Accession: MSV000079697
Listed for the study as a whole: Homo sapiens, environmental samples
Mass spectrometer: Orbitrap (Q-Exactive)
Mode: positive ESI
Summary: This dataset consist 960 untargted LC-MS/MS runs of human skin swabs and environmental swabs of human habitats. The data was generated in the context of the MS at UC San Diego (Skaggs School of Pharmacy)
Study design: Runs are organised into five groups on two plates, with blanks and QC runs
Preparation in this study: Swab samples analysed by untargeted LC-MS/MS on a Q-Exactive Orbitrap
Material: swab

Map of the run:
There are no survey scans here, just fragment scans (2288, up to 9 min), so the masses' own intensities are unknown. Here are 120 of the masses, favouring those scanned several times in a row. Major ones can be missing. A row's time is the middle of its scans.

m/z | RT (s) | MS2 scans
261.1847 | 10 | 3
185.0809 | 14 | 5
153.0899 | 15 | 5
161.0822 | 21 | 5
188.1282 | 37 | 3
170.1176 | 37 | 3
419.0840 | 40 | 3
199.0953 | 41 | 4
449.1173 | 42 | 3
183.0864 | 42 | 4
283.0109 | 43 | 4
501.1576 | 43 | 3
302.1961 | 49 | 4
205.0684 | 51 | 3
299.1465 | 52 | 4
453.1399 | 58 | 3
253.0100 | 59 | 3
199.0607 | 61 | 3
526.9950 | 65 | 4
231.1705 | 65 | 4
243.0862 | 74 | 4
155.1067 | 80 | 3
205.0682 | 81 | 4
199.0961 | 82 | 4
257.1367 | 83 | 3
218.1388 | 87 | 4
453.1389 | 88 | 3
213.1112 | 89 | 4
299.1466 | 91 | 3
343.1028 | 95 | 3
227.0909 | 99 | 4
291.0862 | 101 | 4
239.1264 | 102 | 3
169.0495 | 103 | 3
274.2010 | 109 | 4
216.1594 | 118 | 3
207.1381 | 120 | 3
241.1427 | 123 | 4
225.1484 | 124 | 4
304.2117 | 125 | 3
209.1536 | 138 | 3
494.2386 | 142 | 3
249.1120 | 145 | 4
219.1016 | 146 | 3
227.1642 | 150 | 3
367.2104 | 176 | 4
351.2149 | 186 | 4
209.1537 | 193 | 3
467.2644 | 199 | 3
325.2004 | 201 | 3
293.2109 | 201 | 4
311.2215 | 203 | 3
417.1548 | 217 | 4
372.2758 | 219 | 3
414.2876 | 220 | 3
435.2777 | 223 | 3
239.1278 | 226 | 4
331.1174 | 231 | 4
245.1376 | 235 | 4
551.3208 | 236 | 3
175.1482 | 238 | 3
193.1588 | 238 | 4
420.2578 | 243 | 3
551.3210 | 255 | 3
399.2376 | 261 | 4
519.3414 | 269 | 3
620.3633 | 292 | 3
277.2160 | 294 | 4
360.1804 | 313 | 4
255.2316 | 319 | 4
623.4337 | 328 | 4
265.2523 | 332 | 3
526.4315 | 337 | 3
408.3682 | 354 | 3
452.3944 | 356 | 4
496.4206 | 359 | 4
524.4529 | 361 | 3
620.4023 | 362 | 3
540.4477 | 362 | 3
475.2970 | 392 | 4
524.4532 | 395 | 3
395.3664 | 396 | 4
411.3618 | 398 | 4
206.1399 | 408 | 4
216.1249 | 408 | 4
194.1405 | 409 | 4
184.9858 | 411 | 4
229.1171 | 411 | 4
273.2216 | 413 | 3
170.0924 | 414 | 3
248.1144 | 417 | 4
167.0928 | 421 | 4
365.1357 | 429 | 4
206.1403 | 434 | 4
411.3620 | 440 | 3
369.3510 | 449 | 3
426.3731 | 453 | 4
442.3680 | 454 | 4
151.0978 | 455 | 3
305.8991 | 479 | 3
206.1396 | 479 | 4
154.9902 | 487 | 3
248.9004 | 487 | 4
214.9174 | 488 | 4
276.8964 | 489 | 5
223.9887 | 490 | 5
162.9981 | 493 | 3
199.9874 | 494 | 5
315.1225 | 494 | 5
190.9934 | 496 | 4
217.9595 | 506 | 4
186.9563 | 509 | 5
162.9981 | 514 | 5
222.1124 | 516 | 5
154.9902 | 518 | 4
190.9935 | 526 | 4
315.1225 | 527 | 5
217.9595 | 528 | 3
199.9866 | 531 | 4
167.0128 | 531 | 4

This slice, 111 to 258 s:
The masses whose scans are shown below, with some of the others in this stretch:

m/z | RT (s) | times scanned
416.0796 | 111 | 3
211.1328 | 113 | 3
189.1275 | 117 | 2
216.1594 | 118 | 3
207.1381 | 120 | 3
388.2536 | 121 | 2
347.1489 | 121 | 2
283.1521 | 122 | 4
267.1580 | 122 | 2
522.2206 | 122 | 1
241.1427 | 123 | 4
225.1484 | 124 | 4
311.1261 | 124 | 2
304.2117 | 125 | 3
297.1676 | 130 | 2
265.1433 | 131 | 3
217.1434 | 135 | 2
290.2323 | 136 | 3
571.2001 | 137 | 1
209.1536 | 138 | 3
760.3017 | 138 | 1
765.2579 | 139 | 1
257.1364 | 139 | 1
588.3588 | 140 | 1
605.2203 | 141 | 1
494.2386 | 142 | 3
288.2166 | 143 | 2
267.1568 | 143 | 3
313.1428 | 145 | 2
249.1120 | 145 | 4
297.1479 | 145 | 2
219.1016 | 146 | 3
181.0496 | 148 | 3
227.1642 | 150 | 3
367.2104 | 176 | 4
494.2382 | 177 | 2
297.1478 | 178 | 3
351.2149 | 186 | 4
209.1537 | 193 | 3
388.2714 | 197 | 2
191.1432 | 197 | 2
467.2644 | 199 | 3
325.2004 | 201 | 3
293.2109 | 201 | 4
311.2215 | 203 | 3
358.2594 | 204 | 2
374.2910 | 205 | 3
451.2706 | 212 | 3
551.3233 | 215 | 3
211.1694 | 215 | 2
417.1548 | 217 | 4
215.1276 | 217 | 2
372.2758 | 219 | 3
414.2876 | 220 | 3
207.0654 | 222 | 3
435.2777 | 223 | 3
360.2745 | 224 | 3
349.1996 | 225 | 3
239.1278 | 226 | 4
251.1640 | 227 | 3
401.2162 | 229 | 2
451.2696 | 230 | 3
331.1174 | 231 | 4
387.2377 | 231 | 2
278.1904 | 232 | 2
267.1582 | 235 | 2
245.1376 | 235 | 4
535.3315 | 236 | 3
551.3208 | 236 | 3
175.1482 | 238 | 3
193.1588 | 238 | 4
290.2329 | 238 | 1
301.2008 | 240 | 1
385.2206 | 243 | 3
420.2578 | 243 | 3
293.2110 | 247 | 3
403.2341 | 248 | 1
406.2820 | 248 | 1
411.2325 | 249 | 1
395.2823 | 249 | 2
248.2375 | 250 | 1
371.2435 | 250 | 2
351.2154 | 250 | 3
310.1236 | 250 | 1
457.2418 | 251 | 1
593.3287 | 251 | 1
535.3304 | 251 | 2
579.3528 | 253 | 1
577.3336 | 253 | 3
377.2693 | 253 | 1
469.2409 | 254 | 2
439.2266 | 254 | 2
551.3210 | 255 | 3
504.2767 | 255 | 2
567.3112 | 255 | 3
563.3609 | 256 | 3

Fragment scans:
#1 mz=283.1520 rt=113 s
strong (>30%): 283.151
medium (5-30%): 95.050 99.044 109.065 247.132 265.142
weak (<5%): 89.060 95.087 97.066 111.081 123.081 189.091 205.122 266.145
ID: Tentative composition C13H24NaO5+. A better scan would help confirm this.

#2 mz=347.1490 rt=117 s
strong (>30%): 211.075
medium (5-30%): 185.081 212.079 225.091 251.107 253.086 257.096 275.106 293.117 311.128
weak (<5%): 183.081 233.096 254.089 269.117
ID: Tentatively Oc1ccc2cc1-c1cc(ccc1O)CC(O)C(O)CC(O)C(O)C2 or a related isomer (C19H22O6, [M+H]+). (p = 0.51).
Fragment ions:
  185.081 C9H13O4+
  211.075 C14H11O2+
  225.091 C15H13O2+
  251.107 C17H15O2+
  253.086 C16H13O3+
  257.096 C19H13O+
  269.117 C17H17O3+
  275.106 C19H15O2+
  293.117 C19H17O3+
  311.128 C19H19O4+
Ranked candidates for C19H22O6 [M+H]+:
  Oc1ccc2cc1-c1cc(ccc1O)CC(O)C(O)CC(O)C(O)C2, p=35%
  Oc1ccc2cc1-c1cc(ccc1O)CC(O)C(O)C(O)CC(O)C2, p=11%
  none of these, p=54%

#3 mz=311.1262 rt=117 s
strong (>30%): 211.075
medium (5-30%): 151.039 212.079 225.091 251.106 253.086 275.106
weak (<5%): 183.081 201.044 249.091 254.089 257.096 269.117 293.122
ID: Ranked ion formulas (unconfirmed): C11H23N2O6S+ 0.57; C19H19O4+ 0.27. The first would be C11H22N2O6S as [M+H]+. Under C11H23N2O6S+: peaks explained: 275.106 C11H19N2O4S+, 269.117 C9H21N2O5S+, 253.086 C8H17N2O5S+, 251.106 C9H19N2O4S+, 225.091 C7H17N2O4S+, 211.075 C6H15N2O4S+, 201.044 C5H13O6S+, 151.039 C8H7O3+. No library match.

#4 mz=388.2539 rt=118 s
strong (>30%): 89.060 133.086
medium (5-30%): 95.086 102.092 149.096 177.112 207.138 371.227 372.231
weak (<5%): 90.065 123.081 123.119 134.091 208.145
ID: Likely Octaethylene glycol, OCCOCCOCCOCCOCCOCCOCCOCCO (C16H34O9, [M+NH4]+). (p = 0.87). Class: Organooxygen compounds.
Fragment ions:
  89.060 C4H9O2+ (piece *CCOCCO)
  95.086 C7H11+
  133.086 C6H13O3+ (piece *CCOCCOCCO)
  149.096 C10H13O+
  177.112 C8H17O4+ (piece *CCOCCOCCOCCO)
  207.138 C13H19O2+
  371.227 C16H35O9+
Ranked candidates for C16H34O9 [M+NH4]+:
  Octaethylene glycol, OCCOCCOCCOCCOCCOCCOCCOCCO, p=87%
  none of these, p=13%

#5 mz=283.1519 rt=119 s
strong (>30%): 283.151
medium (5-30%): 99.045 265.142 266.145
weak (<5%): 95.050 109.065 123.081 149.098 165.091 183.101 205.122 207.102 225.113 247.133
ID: Ion C13H24NaO5+, likely [M+Na]+ of C13H24O5; structure open. A better scan would help confirm this. (p = 0.78).
Fragment ions:
  95.050 C6H7O+
  99.045 C5H7O2+
  109.065 C7H9O+
  165.091 C10H13O2+
  183.101 C10H15O3+
  205.122 C13H17O2+
  265.142 C13H22NaO4+
  283.151 C13H24NaO5+ (precursor)

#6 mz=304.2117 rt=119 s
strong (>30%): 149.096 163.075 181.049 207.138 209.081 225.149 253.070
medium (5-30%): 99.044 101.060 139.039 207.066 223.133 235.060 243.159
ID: Tentative composition C15H30NO5+. A better scan would help confirm this. Much of the strong signal is not assigned to this ion.

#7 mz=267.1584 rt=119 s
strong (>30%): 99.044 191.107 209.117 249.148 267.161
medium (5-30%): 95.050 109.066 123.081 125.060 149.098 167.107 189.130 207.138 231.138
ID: Ion C15H23O4+, likely [M+H]+ of C15H22O4; structure open. (p = 0.81).
Fragment ions:
  95.050 C6H7O+
  99.044 C5H7O2+
  125.060 C7H9O2+
  167.107 C10H15O2+
  191.107 C12H15O2+
  207.138 C13H19O2+
  209.117 C12H17O3+
  231.138 C15H19O2+
  249.148 C15H21O3+
  267.161 C15H23O4+ (precursor)

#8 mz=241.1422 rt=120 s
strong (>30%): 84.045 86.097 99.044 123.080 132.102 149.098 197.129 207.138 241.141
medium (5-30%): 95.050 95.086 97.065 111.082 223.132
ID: Mass differences fit H2O to 223.132. Fragments with one fitting formula: 99.044 C5H7O2+, 97.065 C6H9O+, 95.086 C7H11+, 95.050 C6H7O+, 86.097 C5H12N+. Commonly read as 86.097 (leucine or isoleucine immonium), though other structures fit. Formula: undetermined. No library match.

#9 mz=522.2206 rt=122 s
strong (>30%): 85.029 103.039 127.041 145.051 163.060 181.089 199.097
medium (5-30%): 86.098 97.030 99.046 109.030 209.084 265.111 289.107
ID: The ion is C22H36NO13+. (p = 0.99).
Fragment ions:
  85.029 C4H5O2+
  103.039 C4H7O3+
  163.060 C6H11O5+
  181.089 C13H11N+•
  199.097 C10H15O4+
  209.084 C14H11NO+•
  265.111 C17H15NO2+•

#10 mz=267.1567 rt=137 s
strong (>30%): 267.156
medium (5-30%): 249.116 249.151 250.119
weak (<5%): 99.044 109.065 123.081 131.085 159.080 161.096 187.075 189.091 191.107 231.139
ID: Tentative composition C13H24NaO4+. This spectrum alone may not be enough to confirm it.

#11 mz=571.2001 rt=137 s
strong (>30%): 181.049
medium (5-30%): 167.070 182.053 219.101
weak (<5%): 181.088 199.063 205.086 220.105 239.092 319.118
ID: Ion C26H35O14+, likely [M+H]+ of C26H34O14; structure open. (p = 0.88).
Fragment ions:
  167.070 C9H11O3+
  181.049 C9H9O4+
  219.101 C13H15O3+

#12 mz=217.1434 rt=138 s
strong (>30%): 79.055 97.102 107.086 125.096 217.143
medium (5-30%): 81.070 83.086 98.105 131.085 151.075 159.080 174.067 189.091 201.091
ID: Ion C11H21O4+, likely [M+H]+ of C11H20O4; structure open. (p = 0.81).
Fragment ions:
  79.055 C6H7+
  81.070 C6H9+
  83.086 C6H11+
  97.102 C7H13+
  107.086 C8H11+
  131.085 C10H11+
  151.075 C9H11O2+
  217.143 C11H21O4+ (precursor)

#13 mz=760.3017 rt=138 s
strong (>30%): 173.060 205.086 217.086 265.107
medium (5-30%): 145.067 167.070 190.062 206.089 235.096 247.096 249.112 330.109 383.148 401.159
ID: Neutral formula C34H46O18 ([M+NH4]+); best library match Eleutheroside E, SMILES COc1cc(C2OCC3C(c4cc(OC)c(OC5OC(CO)C(O)C(O)C5O)c(OC)c4)OCC23)cc(OC)c1OC1OC(CO)C(O)C(O)C1O. Stereochemistry is not determined.
Fragment ions:
  167.070 C9H11O3+
  173.060 C11H9O2+
  190.062 C11H10O3+•
  205.086 C12H13O3+
  217.086 C13H13O3+
  235.096 C13H15O4+
  247.096 C14H15O4+
  265.107 C14H17O5+
  383.148 C22H23O6+
  401.159 C22H25O7+

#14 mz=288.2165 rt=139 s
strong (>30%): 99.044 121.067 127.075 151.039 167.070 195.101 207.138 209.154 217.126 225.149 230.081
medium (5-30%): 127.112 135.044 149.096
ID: The ion is C15H30NO4+. A better scan would help confirm this.

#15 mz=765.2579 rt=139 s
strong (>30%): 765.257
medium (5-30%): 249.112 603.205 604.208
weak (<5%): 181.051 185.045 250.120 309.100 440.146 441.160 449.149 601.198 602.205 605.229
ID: Appears at about the same time as scan 13, and the two masses fit one molecule, C34H46O18, as [M+NH4]+ there and [M+Na]+ here. Likely Eleutheroside E, COc1cc(C2OCC3C(c4cc(OC)c(OC5OC(CO)C(O)C(O)C5O)c(OC)c4)OCC23)cc(OC)c1OC1OC(CO)C(O)C(O)C1O or a close isomer (C34H46O18, [M+Na]+). (p = 0.85). Class: Lignan glycosides.
Fragment ions:
  185.045 C8H9O5+
  249.112 C14H17O4+
  449.149 C15H29O15+
  603.205 C28H36NaO13+
  765.257 C34H46NaO18+ (precursor)

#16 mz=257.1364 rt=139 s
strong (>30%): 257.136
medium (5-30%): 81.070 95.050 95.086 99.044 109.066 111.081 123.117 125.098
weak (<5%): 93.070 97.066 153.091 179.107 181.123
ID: Fragments with one fitting formula: 95.086 C7H11+, 93.070 C7H9+, 81.070 C6H9+. Formula: undetermined. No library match.

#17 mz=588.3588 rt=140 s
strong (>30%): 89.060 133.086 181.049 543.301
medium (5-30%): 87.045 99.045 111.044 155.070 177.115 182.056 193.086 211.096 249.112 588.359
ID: Ion C26H54NO13+, likely [M+NH4]+ of C26H50O13; structure open. (p = 0.89).
Fragment ions:
  87.045 C4H7O2+
  89.060 C4H9O2+
  99.045 C5H7O2+
  111.044 C6H7O2+
  133.086 C6H13O3+
  155.070 C8H11O3+
  177.115 C11H15NO+•
  181.049 C9H9O4+
  193.086 C11H13O3+
  211.096 C11H15O4+
  249.112 C14H17O4+
  543.301 C24H47O13+
  588.359 C26H54NO13+ (precursor)

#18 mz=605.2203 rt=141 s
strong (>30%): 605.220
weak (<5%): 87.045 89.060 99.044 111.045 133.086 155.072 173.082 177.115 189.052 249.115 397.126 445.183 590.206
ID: Ion C28H38NaO13+, likely [M+Na]+ of C28H38O13; structure open. A better scan would help confirm this. (p = 0.88).
Fragment ions:
  89.060 C4H9O2+
  99.044 C5H7O2+
  133.086 C6H13O3+
  189.052 C9H10NaO3+
  397.126 C20H22NaO7+
  445.183 C22H30NaO8+
  605.220 C28H38NaO13+ (precursor)
Ranked candidates for C28H38O13 [M+Na]+:
  Lyoniresinol 9'-glucoside, COc1cc(C2c3c(cc(OC)c(O)c3OC)CC(CO)C2COC2OC(CO)C(O)C(O)C2O)cc(OC)c1O, p=39%
  Lyoniresinol 9-glucoside, COc1cc(C2c3c(cc(OC)c(O)c3OC)CC(COC3OC(CO)C(O)C(O)C3O)C2CO)cc(OC)c1O, p=7%
  none of these, p=54%

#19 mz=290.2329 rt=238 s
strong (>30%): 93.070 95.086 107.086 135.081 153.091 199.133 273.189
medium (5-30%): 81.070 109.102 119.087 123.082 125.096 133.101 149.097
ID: Tentative composition C15H32NO4+. Another ion of the same compound would help confirm this. (p = 0.65).
Fragment ions:
  81.070 C6H9+
  93.070 C7H9+
  95.086 C7H11+
  107.086 C8H11+
  109.102 C8H13+
  133.101 C10H13+
  135.081 C9H11O+
  149.097 C10H13O+
  153.091 C9H13O2+

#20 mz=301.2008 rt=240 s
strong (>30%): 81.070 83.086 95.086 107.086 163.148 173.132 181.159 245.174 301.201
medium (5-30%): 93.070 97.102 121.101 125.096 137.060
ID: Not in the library, but it fragments like Brassylic acid (O=C(O)CCCCCCCCCCCC(=O)O) offset by +56.0262 = +C3H4O. That gives C16H28O5 ([M+H]+). Treat the relationship as a lead only.
Fragment ions:
  81.070 C6H9+
  83.086 C6H11+
  93.070 C7H9+
  95.086 C7H11+
  97.102 C7H13+
  107.086 C8H11+
  163.148 C12H19+
  173.132 C13H17+
  181.159 C12H21O+
  245.174 C13H25O4+
  301.201 C16H29O5+ (precursor)

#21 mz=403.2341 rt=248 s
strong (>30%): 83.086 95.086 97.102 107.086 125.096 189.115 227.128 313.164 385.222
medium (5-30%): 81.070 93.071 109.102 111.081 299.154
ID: Tentative composition C20H35O8+. A better scan would help confirm this. (p = 0.82).
Fragment ions:
  81.070 C6H9+
  83.086 C6H11+
  93.071 C7H9+
  95.086 C7H11+
  97.102 C7H13+
  107.086 C8H11+
  109.102 C8H13+
  111.081 C7H11O+
  227.128 C12H19O4+
  313.164 C16H25O6+
  385.222 C20H33O7+

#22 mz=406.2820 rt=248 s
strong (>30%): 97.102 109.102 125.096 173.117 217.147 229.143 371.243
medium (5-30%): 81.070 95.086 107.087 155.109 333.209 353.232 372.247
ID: Fragments with one fitting formula: 173.117 C9H17O3+, 109.102 C8H13+, 97.102 C7H13+, 95.086 C7H11+, 81.070 C6H9+. Formula: undetermined. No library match.

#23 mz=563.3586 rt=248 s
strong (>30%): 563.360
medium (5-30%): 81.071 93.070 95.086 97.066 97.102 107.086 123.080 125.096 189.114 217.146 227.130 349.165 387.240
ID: Fragments with one fitting formula: 107.086 C8H11+, 97.102 C7H13+, 95.086 C7H11+, 93.070 C7H9+. Formula: undetermined. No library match.

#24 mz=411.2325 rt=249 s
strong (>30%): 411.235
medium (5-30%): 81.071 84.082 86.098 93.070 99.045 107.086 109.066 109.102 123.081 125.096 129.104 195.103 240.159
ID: Fragments with one fitting formula: 109.102 C8H13+, 107.086 C8H11+, 99.045 C5H7O2+, 93.070 C7H9+, 81.071 C6H9+. Formula: undetermined. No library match.

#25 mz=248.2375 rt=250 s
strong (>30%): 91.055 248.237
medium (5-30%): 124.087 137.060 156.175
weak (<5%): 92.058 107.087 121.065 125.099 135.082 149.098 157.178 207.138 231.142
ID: Tentatively Benzyl-dimethyl-octylammonium, CCCCCCCC[N+](C)(C)Cc1ccccc1 (C17H30N, [M]+). (p = 0.59). Class: Benzene and substituted derivatives. A better scan would help confirm this.
Fragment ions:
  91.055 C7H7+
  156.175 C10H22N+
  248.237 C17H30N+ (precursor)
Ranked candidates for C17H30N [M]+:
  Benzyl-dimethyl-octylammonium, CCCCCCCC[N+](C)(C)Cc1ccccc1, p=59%
  none of these, p=41%

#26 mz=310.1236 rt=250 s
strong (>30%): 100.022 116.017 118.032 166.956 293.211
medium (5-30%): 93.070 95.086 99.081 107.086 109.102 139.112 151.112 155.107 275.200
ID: Fragments with one fitting formula: 109.102 C8H13+, 107.086 C8H11+, 99.081 C6H11O+, 95.086 C7H11+, 93.070 C7H9+. Formula: undetermined. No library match.

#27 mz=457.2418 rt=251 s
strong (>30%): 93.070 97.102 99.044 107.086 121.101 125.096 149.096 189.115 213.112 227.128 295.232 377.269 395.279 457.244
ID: Tentative composition C23H37O9+. Another ion of the same compound would help confirm this. (p = 0.56).
Fragment ions:
  93.070 C7H9+
  97.102 C7H13+
  99.044 C5H7O2+
  107.086 C8H11+
  149.096 C10H13O+
  213.112 C11H17O4+
  227.128 C12H19O4+
  457.244 C23H37O9+ (precursor)

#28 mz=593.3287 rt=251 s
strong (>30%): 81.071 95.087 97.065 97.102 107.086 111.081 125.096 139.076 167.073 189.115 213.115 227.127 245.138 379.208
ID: Fragments with one fitting formula: 111.081 C7H11O+, 107.086 C8H11+, 97.102 C7H13+, 97.065 C6H9O+. Formula: undetermined. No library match.

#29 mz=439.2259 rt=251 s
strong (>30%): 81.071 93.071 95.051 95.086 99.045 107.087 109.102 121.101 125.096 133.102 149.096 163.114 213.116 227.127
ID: Fragments with one fitting formula: 149.096 C10H13O+, 133.102 C10H13+, 109.102 C8H13+, 99.045 C5H7O2+, 95.086 C7H11+, 93.071 C7H9+, 81.071 C6H9+. Formula: undetermined. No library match.

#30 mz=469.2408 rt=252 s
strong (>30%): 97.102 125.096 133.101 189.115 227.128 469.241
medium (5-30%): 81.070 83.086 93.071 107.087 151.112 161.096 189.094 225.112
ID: Fragments with one fitting formula: 133.101 C10H13+, 97.102 C7H13+, 83.086 C6H11+, 81.070 C6H9+. Formula: undetermined. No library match.

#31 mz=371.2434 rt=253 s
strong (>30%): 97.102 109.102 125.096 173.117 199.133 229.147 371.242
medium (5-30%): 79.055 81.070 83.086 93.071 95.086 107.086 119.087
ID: Tentative composition C20H35O6+. A better scan would help confirm this. (p = 0.79).
Fragment ions:
  79.055 C6H7+
  81.070 C6H9+
  83.086 C6H11+
  95.086 C7H11+
  97.102 C7H13+
  107.086 C8H11+
  109.102 C8H13+
  173.117 C9H17O3+
  199.133 C11H19O3+
  371.242 C20H35O6+ (precursor)

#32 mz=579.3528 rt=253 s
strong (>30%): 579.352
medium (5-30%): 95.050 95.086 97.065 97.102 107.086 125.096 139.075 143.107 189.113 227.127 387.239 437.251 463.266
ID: Tentative composition C32H51O9+. A better scan would help confirm this. (p = 0.78).
Fragment ions:
  95.050 C6H7O+
  95.086 C7H11+
  97.065 C6H9O+
  97.102 C7H13+
  107.086 C8H11+
  139.075 C8H11O2+
  143.107 C8H15O2+
  189.113 C9H17O4+
  227.127 C12H19O4+
  387.239 C20H35O7+
  579.352 C32H51O9+ (precursor)

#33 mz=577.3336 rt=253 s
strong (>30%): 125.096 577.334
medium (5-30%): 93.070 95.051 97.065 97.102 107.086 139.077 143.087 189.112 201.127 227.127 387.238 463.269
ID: Fragments with one fitting formula: 107.086 C8H11+, 97.102 C7H13+, 97.065 C6H9O+, 93.070 C7H9+. Formula: undetermined. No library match.

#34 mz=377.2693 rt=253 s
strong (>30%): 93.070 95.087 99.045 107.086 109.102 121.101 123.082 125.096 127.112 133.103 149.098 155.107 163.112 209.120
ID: Fragments with one fitting formula: 163.112 C11H15O+, 127.112 C8H15O+, 109.102 C8H13+, 107.086 C8H11+, 99.045 C5H7O2+, 93.070 C7H9+. Formula: undetermined. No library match.

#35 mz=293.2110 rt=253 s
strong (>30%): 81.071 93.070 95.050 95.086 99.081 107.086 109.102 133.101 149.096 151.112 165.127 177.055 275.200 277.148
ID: Mass differences fit H2O to 275.200. Fragments with one fitting formula: 149.096 C10H13O+, 133.101 C10H13+, 109.102 C8H13+, 107.086 C8H11+, 99.081 C6H11O+, 95.086 C7H11+, 95.050 C6H7O+, 93.070 C7H9+, 81.071 C6H9+. Formula: undetermined. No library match.

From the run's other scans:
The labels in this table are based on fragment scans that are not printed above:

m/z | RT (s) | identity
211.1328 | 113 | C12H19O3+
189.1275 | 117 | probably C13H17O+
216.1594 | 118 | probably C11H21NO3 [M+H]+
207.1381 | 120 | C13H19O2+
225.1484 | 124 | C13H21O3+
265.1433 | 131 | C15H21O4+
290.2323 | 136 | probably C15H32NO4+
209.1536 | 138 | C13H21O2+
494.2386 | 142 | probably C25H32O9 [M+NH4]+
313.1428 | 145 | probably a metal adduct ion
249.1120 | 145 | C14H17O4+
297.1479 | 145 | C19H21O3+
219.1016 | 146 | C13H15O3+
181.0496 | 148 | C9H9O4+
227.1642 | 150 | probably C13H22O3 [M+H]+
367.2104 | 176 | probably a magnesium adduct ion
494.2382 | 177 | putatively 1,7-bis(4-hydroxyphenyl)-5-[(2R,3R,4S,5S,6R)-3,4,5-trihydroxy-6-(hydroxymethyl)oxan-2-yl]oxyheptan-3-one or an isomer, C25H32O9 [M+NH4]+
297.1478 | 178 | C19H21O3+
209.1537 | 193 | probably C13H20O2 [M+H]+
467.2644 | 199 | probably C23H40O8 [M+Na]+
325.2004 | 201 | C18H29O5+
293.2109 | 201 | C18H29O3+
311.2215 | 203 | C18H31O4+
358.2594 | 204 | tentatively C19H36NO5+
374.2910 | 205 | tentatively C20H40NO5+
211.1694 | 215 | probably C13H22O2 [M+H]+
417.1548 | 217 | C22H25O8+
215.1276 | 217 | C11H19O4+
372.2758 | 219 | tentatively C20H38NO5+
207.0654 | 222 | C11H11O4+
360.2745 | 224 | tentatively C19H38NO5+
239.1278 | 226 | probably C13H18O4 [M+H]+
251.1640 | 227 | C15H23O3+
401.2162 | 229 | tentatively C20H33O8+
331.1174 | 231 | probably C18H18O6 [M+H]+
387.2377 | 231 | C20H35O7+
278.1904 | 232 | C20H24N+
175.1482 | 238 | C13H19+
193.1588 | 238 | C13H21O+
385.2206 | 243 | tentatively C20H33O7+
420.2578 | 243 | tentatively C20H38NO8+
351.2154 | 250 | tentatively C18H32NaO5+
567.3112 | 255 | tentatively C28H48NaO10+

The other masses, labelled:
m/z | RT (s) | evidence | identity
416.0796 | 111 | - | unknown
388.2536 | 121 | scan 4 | likely Octaethylene glycol, C16H34O9 [M+NH4]+, usually a lab contaminant
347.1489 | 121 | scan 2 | tentatively Oc1ccc2cc1-c1cc(ccc1O)CC(O)C(O)CC(O)C(O)C2 or an isomer, C19H22O6 [M+H]+
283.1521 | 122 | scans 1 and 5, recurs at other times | probably C13H24O5 [M+Na]+ (perhaps background, or a peak's tail)
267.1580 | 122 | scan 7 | probably C15H22O4 [M+H]+
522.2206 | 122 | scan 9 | C22H36NO13+
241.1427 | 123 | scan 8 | unknown
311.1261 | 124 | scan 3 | unknown
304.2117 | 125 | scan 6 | tentatively C15H30NO5+ (the spectrum may be mixed)
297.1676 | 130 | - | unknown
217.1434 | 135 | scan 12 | probably C11H20O4 [M+H]+
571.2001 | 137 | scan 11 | probably C26H34O14 [M+H]+
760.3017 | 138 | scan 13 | putatively Eleutheroside E or an isomer, C34H46O18 [M+NH4]+
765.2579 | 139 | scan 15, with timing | probably [M+Na]+ of the molecule that gives 760.3017 (putatively Eleutheroside E or an isomer)
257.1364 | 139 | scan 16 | unknown
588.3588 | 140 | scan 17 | probably C26H50O13 [M+NH4]+, in a PEG-type series, so probably a contaminant
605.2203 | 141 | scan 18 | probably C28H38O13 [M+Na]+
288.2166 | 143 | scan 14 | probably C15H30NO4+
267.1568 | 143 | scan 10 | tentatively C13H24NaO4+
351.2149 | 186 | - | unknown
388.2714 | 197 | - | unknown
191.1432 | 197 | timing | probably [M+H-H2O]+ of the molecule that gives 209.1537 (C13H20O2)
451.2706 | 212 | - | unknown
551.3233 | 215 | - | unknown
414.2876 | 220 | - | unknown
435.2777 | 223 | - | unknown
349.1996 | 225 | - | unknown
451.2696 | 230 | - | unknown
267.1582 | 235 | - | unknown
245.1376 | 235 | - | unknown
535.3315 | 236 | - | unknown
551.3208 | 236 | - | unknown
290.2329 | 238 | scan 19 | tentatively C15H32NO4+
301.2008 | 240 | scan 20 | probably C16H28O5 [M+H]+
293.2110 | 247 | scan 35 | unknown
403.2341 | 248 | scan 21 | tentatively C20H35O8+
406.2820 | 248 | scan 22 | unknown
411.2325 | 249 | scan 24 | unknown
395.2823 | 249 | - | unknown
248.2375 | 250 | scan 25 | tentatively Benzyl-dimethyl-octylammonium, C17H30N [M]+, usually a lab contaminant
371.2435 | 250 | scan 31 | tentatively C20H35O6+
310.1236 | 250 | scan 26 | unknown
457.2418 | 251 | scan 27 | tentatively C23H37O9+
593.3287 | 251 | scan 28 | unknown
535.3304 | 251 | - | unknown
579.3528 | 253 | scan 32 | tentatively C32H51O9+
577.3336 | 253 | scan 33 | unknown
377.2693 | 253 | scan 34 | unknown
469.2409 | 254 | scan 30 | unknown
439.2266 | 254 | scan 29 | unknown
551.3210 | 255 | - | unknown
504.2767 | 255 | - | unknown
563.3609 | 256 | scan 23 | unknown

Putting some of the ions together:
- At 138 s, 2 masses probably come from one molecule, putatively Eleutheroside E or an isomer (C34H46O18): 760.3017 [M+NH4]+ and 765.2579 [M+Na]+.
- At 193 s, 2 masses probably come from one molecule, C13H20O2: 209.1537 [M+H]+ and 191.1432 [M+H-H2O]+.